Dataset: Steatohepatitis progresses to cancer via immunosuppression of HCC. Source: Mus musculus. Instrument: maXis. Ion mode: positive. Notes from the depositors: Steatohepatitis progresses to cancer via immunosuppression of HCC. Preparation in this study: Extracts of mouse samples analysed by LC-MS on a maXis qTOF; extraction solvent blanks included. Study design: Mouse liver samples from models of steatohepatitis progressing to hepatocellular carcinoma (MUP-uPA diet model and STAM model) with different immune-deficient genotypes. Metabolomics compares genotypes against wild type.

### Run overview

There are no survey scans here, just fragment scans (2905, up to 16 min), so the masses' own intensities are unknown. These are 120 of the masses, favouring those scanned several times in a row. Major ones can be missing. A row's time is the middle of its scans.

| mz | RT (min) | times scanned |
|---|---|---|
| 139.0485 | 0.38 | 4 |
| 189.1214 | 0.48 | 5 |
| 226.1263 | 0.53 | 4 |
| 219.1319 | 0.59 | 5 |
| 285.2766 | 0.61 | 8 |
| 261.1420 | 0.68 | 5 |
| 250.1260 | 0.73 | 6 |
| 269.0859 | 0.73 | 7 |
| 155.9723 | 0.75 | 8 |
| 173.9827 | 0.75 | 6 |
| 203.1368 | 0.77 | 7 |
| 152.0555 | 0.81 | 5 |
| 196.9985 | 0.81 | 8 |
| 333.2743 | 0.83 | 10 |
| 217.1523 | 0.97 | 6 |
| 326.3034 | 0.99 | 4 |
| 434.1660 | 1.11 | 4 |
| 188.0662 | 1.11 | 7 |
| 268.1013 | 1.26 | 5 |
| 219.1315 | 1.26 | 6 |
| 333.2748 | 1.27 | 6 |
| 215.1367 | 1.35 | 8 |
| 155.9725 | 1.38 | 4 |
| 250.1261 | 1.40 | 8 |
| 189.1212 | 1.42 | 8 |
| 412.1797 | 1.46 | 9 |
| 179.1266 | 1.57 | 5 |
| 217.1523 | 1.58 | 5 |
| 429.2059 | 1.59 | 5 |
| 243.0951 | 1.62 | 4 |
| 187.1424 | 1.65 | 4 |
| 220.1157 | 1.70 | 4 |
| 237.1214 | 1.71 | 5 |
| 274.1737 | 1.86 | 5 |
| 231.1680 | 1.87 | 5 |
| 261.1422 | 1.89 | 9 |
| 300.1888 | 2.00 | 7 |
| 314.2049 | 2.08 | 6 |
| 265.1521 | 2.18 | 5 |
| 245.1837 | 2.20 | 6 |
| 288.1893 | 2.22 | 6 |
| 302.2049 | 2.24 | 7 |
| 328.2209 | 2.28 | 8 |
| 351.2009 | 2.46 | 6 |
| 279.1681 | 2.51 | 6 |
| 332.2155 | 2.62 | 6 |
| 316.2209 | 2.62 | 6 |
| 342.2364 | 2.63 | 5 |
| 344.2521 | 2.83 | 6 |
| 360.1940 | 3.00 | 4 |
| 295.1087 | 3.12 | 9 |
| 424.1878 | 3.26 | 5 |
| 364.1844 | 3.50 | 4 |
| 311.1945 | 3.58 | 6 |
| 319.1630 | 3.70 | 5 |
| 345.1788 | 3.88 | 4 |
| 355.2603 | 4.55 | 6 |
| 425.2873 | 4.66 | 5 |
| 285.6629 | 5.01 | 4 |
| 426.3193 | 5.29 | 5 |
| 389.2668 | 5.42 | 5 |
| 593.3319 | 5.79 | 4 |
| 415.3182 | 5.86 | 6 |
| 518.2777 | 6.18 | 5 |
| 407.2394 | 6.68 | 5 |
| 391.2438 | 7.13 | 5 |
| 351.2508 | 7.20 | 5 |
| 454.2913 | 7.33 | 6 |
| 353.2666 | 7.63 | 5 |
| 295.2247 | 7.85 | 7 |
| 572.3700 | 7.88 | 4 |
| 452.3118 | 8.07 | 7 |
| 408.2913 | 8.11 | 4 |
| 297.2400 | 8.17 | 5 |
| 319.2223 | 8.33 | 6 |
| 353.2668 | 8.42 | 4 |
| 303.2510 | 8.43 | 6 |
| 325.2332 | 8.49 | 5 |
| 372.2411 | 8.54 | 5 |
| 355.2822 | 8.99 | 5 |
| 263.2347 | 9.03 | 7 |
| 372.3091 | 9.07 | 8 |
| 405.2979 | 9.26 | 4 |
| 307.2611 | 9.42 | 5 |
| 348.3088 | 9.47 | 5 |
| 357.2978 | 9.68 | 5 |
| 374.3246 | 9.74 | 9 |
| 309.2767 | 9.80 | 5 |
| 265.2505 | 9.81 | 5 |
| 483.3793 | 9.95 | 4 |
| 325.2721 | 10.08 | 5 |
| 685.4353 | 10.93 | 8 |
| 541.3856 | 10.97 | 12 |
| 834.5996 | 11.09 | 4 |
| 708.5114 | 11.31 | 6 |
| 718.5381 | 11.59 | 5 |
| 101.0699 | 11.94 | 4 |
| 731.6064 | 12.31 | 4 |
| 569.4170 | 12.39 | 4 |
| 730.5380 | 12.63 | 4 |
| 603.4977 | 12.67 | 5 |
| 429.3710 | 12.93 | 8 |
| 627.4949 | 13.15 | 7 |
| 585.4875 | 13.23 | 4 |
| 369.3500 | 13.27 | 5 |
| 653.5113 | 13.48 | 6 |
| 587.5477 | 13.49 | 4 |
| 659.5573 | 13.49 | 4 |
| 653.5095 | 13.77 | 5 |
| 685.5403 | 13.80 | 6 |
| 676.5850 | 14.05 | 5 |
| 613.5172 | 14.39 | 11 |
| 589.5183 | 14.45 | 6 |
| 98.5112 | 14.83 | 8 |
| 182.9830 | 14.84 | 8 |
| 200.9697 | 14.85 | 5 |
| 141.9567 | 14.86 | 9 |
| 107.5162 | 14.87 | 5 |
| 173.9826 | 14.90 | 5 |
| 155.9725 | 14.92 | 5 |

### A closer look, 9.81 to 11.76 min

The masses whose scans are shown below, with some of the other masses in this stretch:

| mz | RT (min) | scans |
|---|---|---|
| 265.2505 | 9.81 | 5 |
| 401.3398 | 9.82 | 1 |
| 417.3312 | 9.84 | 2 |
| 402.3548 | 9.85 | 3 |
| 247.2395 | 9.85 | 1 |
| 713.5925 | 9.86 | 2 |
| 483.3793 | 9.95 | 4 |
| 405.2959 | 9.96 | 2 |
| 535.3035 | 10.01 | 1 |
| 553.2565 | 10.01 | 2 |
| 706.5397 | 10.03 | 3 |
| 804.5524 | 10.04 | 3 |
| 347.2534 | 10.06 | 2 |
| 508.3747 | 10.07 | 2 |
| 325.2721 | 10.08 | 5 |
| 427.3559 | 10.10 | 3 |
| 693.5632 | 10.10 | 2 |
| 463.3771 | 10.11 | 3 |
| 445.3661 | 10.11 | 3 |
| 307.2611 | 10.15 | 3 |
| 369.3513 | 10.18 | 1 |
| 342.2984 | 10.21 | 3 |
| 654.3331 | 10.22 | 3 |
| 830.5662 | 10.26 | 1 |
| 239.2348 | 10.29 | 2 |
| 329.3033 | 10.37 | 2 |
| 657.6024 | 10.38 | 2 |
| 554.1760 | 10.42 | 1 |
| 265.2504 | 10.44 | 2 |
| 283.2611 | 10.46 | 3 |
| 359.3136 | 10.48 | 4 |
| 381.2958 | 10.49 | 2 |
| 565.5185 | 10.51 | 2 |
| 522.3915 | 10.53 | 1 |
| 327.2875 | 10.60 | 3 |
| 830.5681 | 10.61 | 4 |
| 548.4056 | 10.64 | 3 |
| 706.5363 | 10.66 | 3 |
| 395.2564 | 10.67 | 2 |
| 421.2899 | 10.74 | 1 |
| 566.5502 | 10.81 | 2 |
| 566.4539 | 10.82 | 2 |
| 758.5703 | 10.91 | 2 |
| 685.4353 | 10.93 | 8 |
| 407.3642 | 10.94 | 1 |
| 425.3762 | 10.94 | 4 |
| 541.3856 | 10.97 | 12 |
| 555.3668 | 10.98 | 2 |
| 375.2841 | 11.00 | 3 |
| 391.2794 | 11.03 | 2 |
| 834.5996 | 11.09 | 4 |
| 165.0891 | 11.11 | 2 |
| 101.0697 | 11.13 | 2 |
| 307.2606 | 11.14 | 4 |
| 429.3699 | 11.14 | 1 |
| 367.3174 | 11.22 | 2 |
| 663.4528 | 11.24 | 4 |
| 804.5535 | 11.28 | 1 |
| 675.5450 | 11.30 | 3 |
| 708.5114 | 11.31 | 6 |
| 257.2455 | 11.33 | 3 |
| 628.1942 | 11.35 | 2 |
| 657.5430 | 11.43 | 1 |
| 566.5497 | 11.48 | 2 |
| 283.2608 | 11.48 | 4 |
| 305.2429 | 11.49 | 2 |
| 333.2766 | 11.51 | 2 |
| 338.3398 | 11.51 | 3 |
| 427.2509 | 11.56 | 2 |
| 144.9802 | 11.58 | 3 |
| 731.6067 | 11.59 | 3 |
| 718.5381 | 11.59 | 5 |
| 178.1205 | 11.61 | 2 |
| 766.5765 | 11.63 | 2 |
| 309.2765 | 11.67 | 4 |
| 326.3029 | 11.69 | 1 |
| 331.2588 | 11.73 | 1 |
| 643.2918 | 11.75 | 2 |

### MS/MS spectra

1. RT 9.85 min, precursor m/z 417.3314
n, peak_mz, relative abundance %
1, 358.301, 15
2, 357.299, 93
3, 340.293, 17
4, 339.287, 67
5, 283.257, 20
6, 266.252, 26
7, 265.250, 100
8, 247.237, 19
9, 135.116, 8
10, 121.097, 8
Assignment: Low-mass fragments fit 135.116 C10H15+. Tentative formulas, best first: C22H45N2O5+ 0.23.

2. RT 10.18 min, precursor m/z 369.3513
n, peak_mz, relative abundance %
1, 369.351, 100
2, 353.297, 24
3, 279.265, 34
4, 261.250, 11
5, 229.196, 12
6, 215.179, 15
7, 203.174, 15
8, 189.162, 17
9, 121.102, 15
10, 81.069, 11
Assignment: Ion formula probably C27H45+. This scan alone may not settle the call.

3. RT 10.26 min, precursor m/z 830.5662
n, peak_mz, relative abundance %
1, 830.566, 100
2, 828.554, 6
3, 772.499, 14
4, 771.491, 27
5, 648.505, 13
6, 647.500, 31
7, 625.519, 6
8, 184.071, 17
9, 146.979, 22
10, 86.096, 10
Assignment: Ion C46H82NNaO8P+, likely [M+Na]+ of C46H82NO8P; structure open. Likely class: Glycerophospholipids.
Fragment ions: 86.096 = C5H12N+ | 146.979 = C2H5NaO4P+ | 771.491 = C43H73NaO8P+ loss of C3H9N | 830.566 = C46H82NNaO8P+ (precursor)

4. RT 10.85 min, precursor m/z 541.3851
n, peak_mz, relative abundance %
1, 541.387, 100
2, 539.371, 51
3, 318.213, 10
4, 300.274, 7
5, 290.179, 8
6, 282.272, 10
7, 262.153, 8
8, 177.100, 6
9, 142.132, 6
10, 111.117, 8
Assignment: Ion formula probably C34H53O5+. This scan alone may not settle the call.

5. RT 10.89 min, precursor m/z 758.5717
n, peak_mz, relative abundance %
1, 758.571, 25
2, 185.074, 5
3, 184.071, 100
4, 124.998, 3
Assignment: Tentatively the lipid PC 34:2 (C42H80NO8P, [M+H]+).
Fragment ions: 184.071 = C5H15NO4P+ | 758.571 = C42H81NO8P+ (precursor)

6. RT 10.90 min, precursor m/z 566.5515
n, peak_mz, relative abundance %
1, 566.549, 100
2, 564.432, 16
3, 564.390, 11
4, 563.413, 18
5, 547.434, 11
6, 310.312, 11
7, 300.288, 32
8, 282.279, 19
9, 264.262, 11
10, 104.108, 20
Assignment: Ion formula probably C36H72NO3+. This scan alone may not settle the call.

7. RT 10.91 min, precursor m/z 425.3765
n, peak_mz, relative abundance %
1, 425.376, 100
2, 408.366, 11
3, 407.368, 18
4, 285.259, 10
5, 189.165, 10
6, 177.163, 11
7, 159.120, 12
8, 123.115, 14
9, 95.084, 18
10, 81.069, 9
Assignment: Composition C30H49O+; not identified further.

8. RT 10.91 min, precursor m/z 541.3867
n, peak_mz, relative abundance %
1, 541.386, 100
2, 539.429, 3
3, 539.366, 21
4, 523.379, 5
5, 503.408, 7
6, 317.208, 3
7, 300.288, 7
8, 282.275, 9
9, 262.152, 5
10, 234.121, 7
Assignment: Ion formula probably C34H53O5+. This scan alone may not settle the call.

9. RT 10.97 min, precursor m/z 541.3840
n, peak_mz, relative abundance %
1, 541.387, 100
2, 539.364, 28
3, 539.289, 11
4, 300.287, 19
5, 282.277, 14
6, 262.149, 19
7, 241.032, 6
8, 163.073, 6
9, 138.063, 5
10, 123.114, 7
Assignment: Unassigned.

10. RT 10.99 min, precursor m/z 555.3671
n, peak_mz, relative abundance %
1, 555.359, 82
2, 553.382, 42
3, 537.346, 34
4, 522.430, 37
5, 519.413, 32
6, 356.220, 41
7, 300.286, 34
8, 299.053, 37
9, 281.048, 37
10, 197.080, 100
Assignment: Composition C34H51O6+; not identified further. This scan alone may not settle the call.

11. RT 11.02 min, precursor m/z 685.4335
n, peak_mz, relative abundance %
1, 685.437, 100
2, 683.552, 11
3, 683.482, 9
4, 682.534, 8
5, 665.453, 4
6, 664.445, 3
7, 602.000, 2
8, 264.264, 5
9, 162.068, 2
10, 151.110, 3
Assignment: Ion formula probably C42H63NaO4P+. Another ion of the same compound would help confirm this.

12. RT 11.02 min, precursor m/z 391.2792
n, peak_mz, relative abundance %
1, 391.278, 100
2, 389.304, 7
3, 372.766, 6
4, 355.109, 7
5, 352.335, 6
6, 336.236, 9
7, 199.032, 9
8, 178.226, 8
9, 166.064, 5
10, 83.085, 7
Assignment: Ion formula probably C22H40NaO4+. Another ion of the same compound would help confirm this.

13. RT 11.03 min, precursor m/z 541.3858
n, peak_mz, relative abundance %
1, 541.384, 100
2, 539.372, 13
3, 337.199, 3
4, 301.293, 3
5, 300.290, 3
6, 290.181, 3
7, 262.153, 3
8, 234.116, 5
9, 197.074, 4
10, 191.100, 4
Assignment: No annotation.

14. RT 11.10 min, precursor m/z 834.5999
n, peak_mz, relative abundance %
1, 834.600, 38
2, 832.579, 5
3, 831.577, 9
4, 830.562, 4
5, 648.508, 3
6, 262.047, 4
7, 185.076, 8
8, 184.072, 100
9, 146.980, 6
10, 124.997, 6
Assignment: Likely the lipid PC 40:6 (C48H84NO8P, [M+H]+).
Fragment ions: 184.072 = C5H15NO4P+ | 834.600 = C48H85NO8P+ (precursor)

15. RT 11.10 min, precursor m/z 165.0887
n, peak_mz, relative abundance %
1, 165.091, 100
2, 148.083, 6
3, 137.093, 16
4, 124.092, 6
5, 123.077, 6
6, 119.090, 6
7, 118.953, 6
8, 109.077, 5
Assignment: Composition C10H13O2+; not identified further. This scan alone may not settle the call.

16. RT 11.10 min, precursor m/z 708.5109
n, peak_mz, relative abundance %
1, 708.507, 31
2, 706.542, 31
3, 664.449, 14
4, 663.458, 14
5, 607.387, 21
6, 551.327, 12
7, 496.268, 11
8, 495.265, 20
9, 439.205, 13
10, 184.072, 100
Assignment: Ion C37H75NO9P+, likely [M+H]+ of C37H74NO9P; structure open. Likely class: Glycerophospholipids.
Fragment ions: 184.072 = C5H15NO4P+ | 439.205 = C19H36O9P+ | 495.265 = C23H44O9P+ | 551.327 = C27H52O9P+ | 607.387 = C31H60O9P+ | 663.458 = C35H68O9P+ loss of C2H7N | 664.449 = C34H67NO9P+ loss of C3H8 | 708.507 = C37H75NO9P+ (precursor)

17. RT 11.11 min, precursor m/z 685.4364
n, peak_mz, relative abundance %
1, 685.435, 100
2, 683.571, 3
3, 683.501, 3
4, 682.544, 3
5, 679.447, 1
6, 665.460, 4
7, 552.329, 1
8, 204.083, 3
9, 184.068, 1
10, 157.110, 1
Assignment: Ion formula probably C42H63NaO4P+. Another ion of the same compound would help confirm this.

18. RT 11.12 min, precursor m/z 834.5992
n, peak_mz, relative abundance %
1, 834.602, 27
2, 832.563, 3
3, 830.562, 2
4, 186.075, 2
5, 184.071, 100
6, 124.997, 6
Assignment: PC 40:6, C48H84NO8P, [M+H]+; phosphatidylcholine by its class-specific fragments.
Fragment ions: 184.071 = C5H15NO4P+ | 834.602 = C48H85NO8P+ (precursor)

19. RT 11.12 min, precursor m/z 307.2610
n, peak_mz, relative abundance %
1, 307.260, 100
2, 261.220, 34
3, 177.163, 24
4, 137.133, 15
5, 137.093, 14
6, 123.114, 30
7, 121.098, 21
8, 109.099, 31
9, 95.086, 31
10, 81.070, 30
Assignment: Composition C20H35O2+; not identified further.
Fragment ions: 81.070 = C6H9+ | 95.086 = C7H11+ | 109.099 = C8H13+ | 121.098 = C9H13+ | 123.114 = C9H15+ | 137.093 = C9H13O+ | 177.163 = C13H21+ | 261.220 = C18H29O+ loss of C2H6O | 307.260 = C20H35O2+ (precursor)

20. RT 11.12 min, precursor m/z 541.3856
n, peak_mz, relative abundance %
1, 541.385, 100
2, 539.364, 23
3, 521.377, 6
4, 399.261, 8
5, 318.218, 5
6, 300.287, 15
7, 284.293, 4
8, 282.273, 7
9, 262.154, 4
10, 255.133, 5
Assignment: Mass differences fit HF to 521.377.

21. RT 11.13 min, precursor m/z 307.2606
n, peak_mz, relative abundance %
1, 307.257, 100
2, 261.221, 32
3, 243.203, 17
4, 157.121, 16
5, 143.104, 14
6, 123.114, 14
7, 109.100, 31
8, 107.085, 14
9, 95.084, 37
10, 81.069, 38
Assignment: Tentatively the lipid FA 18:3 ethyl ester (C20H34O2, [M+H]+).
Fragment ions: 81.069 = C6H9+ | 95.084 = C7H11+ | 107.085 = C8H11+ | 109.100 = C8H13+ | 157.121 = C9H17O2+ | 261.221 = C18H29O+ loss of C2H6O | 307.257 = C20H35O2+ (precursor)

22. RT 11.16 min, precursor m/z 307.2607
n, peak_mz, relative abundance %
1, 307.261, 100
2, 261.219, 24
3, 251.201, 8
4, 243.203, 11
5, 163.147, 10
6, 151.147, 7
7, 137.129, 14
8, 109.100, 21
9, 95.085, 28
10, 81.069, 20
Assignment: Likely the lipid FA 18:3 ethyl ester (C20H34O2, [M+H]+).
Fragment ions: 81.069 = C6H9+ | 95.085 = C7H11+ | 109.100 = C8H13+ | 151.147 = C11H19+ | 163.147 = C12H19+ | 261.219 = C18H29O+ loss of C2H6O | 307.261 = C20H35O2+ (precursor)

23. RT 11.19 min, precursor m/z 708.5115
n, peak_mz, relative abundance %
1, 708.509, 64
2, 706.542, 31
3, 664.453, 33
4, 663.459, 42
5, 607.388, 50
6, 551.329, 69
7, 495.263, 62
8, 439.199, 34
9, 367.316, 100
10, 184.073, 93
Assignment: Ion C37H75NO9P+, likely [M+H]+ of C37H74NO9P; structure open. Likely class: Glycerophospholipids. This scan alone may not settle the call.
Fragment ions: 367.316 = C23H43O3+ | 495.263 = C23H44O9P+ | 551.329 = C27H52O9P+ | 607.388 = C31H60O9P+ | 663.459 = C35H68O9P+ loss of C2H7N | 664.453 = C34H67NO9P+ loss of C3H8 | 708.509 = C37H75NO9P+ (precursor)

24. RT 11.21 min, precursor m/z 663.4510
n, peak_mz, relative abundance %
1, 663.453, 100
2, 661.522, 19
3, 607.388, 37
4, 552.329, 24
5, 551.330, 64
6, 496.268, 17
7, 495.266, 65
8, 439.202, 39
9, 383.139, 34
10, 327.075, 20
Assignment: [M+H]+ of C42H63O4P, probably Tris(2,4-di-tert-butylphenyl)phosphate, CC(C)(C)c1ccc(OP(=O)(Oc2ccc(C(C)(C)C)cc2C(C)(C)C)Oc2ccc(C(C)(C)C)cc2C(C)(C)C)c(C(C)(C)C)c1. Likely class: Organic phosphoric acids and derivatives.
Possible structures for C42H63O4P [M+H]+ (probability): Tris(2,4-di-tert-butylphenyl)phosphate, CC(C)(C)c1ccc(OP(=O)(Oc2ccc(C(C)(C)C)cc2C(C)(C)C)Oc2ccc(C(C)(C)C)cc2C(C)(C)C)c(C(C)(C)C)c1, p=81% | not listed, p=19%
Fragment ions: 383.139 = C22H24O4P+ | 439.202 = C26H32O4P+ | 495.266 = C30H40O4P+ | 607.388 = C38H56O4P+ loss of C4H8 | 663.453 = C42H64O4P+ (precursor)

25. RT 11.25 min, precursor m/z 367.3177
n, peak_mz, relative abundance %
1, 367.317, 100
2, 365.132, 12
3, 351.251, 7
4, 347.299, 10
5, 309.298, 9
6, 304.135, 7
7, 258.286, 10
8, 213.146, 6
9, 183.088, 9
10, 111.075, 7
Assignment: Ion formula probably C21H44NaO3+. This scan alone may not settle the call.

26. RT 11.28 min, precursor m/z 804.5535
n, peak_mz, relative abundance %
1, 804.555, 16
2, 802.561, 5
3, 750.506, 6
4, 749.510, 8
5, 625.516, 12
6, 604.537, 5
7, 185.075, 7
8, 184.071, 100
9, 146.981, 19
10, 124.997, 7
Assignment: Likely the lipid PC 38:7 (C46H78NO8P, [M+H]+). This scan alone may not settle the call.
Fragment ions: 184.071 = C5H15NO4P+ | 749.510 = C43H74O8P+ loss of C3H5N | 750.506 = C42H73NO8P+ loss of C4H6 | 804.555 = C46H79NO8P+ (precursor)

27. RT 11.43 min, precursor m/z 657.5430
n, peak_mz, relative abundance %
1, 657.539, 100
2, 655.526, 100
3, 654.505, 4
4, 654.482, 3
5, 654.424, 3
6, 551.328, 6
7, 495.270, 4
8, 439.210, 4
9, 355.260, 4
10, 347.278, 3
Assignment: Ion formula probably C40H74NaO5+. This scan alone may not settle the call.

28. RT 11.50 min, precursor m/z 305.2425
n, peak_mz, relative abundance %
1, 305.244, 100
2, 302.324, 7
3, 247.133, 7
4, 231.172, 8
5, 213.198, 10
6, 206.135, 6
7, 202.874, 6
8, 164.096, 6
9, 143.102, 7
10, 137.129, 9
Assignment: Composition C18H34NaO2+; not identified further. Another ion of the same compound would help confirm this.

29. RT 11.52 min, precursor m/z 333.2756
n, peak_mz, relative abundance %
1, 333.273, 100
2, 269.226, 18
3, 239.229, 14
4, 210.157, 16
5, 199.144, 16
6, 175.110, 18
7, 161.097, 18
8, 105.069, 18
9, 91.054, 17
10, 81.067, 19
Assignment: Composition C22H37O2+; not identified further. This scan alone may not settle the call.

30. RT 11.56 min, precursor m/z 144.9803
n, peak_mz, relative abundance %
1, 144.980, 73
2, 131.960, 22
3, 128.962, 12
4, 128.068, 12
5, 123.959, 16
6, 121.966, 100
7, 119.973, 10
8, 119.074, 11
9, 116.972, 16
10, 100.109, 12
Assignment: Likely inorganic or metal-containing ion. This scan alone may not settle the call.

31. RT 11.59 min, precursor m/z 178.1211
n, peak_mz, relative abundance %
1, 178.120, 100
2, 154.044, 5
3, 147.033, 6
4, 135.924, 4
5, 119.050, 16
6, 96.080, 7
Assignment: Composition C11H16NO+; not identified further. This scan alone may not settle the call.

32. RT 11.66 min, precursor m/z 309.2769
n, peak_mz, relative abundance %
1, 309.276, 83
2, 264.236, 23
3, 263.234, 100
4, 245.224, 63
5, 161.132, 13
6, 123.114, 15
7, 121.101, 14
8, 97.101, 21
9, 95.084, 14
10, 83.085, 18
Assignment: Level 3: C20H36O2 | [M+H]+ | FA 18:2 ethyl ester or isomer. Class: fatty acid ester.
Fragment ions: 83.085 = C6H11+ | 95.084 = C7H11+ | 97.101 = C7H13+ | 121.101 = C9H13+ | 123.114 = C9H15+ | 161.132 = C12H17+ | 245.224 = C18H29+ | 263.234 = C18H31O+ loss of C2H6O | 309.276 = C20H37O2+ (precursor)

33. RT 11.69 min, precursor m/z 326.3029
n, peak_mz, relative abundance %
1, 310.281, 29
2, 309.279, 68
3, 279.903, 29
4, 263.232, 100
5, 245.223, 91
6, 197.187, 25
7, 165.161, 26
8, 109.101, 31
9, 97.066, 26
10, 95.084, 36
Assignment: Comes out with scan 32, and together they fit one molecule, C20H36O2, as [M+H]+ there and [M+NH4]+ here. That would make the ion C20H40NO2+.

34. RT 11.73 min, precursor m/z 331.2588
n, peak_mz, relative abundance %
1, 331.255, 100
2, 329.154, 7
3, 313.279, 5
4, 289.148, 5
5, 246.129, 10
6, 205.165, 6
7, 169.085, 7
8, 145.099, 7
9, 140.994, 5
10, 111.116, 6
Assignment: Comes out with scan 32, and the two masses fit one molecule, C20H36O2, as [M+H]+ there and [M+Na]+ here. Going by this scan only: Low-mass fragments fit 111.116 C8H15+.

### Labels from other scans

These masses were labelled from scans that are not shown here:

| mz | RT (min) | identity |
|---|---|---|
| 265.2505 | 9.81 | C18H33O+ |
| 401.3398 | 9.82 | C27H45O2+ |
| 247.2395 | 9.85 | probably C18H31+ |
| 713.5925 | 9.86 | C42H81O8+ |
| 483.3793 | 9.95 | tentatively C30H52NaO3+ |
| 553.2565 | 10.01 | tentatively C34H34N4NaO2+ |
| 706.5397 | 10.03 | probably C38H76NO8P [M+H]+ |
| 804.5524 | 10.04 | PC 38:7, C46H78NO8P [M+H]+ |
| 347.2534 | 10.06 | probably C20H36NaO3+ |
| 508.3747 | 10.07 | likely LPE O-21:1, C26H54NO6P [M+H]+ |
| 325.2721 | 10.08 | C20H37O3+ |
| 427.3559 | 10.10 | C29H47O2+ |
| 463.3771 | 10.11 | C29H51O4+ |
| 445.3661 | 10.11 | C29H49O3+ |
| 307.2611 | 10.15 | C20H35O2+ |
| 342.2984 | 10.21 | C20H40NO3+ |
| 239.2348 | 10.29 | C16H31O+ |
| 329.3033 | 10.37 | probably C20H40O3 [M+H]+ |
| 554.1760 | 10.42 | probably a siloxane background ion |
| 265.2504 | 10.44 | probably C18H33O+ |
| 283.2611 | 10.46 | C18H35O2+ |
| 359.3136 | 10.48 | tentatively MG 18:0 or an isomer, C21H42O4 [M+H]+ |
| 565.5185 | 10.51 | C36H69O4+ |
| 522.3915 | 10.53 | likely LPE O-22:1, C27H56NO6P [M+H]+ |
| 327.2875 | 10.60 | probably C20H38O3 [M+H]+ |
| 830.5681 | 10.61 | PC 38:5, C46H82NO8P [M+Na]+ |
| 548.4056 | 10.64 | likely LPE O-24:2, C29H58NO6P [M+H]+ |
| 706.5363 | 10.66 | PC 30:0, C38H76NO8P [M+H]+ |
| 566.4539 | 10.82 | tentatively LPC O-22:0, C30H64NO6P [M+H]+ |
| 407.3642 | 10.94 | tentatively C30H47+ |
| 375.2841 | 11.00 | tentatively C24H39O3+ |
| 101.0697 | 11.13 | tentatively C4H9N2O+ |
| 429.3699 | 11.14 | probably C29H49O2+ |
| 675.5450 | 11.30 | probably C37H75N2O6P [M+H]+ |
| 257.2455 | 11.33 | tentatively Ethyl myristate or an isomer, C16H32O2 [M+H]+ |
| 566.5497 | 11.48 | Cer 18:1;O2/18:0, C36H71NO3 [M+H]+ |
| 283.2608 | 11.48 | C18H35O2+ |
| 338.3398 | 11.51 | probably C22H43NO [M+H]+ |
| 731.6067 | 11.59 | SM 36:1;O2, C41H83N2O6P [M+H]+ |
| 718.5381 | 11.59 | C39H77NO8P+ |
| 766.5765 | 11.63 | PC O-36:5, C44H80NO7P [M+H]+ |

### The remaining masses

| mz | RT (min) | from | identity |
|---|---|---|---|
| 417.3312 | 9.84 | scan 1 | no label |
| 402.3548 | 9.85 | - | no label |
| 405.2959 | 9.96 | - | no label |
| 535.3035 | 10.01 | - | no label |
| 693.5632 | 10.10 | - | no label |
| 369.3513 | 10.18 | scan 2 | tentatively C27H45+ |
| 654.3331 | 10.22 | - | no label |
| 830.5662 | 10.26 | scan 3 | probably C46H82NO8P [M+Na]+ |
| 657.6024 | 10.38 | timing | probably [2M+H]+ of the molecule that gives 329.3033 (C20H40O3) |
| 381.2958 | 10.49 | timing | probably [M+Na]+ of the molecule that gives 359.3136 (tentatively MG 18:0 or an isomer) |
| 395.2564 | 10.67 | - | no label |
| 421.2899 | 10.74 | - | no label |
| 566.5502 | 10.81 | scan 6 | tentatively C36H72NO3+ |
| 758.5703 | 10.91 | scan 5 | tentatively PC 34:2, C42H80NO8P [M+H]+ |
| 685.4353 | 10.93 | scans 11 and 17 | tentatively C42H63NaO4P+ |
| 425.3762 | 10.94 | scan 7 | probably C30H49O+ |
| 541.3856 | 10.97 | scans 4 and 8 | tentatively C34H53O5+ |
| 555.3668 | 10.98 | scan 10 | probably C34H51O6+ |
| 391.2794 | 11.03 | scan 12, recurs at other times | tentatively C22H40NaO4+ (perhaps background, or a peak's tail) |
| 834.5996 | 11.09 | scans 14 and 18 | likely PC 40:6, C48H84NO8P [M+H]+ |
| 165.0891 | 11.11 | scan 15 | probably C10H13O2+ |
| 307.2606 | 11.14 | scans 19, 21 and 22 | likely FA 18:3 ethyl ester, C20H34O2 [M+H]+ |
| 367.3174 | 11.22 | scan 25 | tentatively C21H44NaO3+ |
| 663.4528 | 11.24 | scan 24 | likely Tris(2,4-di-tert-butylphenyl)phosphate, C42H63O4P [M+H]+, usually a lab contaminant |
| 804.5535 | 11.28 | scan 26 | likely PC 38:7, C46H78NO8P [M+H]+ |
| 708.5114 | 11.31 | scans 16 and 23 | probably C37H74NO9P [M+H]+ |
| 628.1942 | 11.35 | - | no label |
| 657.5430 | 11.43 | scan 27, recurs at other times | tentatively C40H74NaO5+ (perhaps background, or a peak's tail) |
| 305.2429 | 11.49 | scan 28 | probably C18H34NaO2+ |
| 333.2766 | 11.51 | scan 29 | probably C22H37O2+ |
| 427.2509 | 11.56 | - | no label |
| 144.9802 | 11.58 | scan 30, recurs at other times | probably an inorganic or metal-containing ion (perhaps background, or a peak's tail) |
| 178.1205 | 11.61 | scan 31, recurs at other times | probably C11H16NO+ (perhaps background, or a peak's tail) |
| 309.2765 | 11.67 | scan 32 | tentatively FA 18:2 ethyl ester or an isomer, C20H36O2 [M+H]+ |
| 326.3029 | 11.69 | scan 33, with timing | probably [M+NH4]+ of the molecule that gives 309.2765 (tentatively FA 18:2 ethyl ester or an isomer) |
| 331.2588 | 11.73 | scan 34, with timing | probably [M+Na]+ of the molecule that gives 309.2765 (tentatively FA 18:2 ethyl ester or an isomer) |
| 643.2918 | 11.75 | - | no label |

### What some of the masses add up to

- At 10.37 min, 2 masses probably come from one molecule, C20H40O3: 329.3033 [M+H]+ and 657.6024 [2M+H]+.
- At 10.48 min, 2 masses probably come from one molecule, tentatively MG 18:0 or an isomer (C21H42O4): 359.3136 [M+H]+ and 381.2958 [M+Na]+.
- At 11.67 min, 3 masses probably come from one molecule, tentatively FA 18:2 ethyl ester or an isomer (C20H36O2): 309.2765 [M+H]+, 331.2588 [M+Na]+ and 326.3029 [M+NH4]+.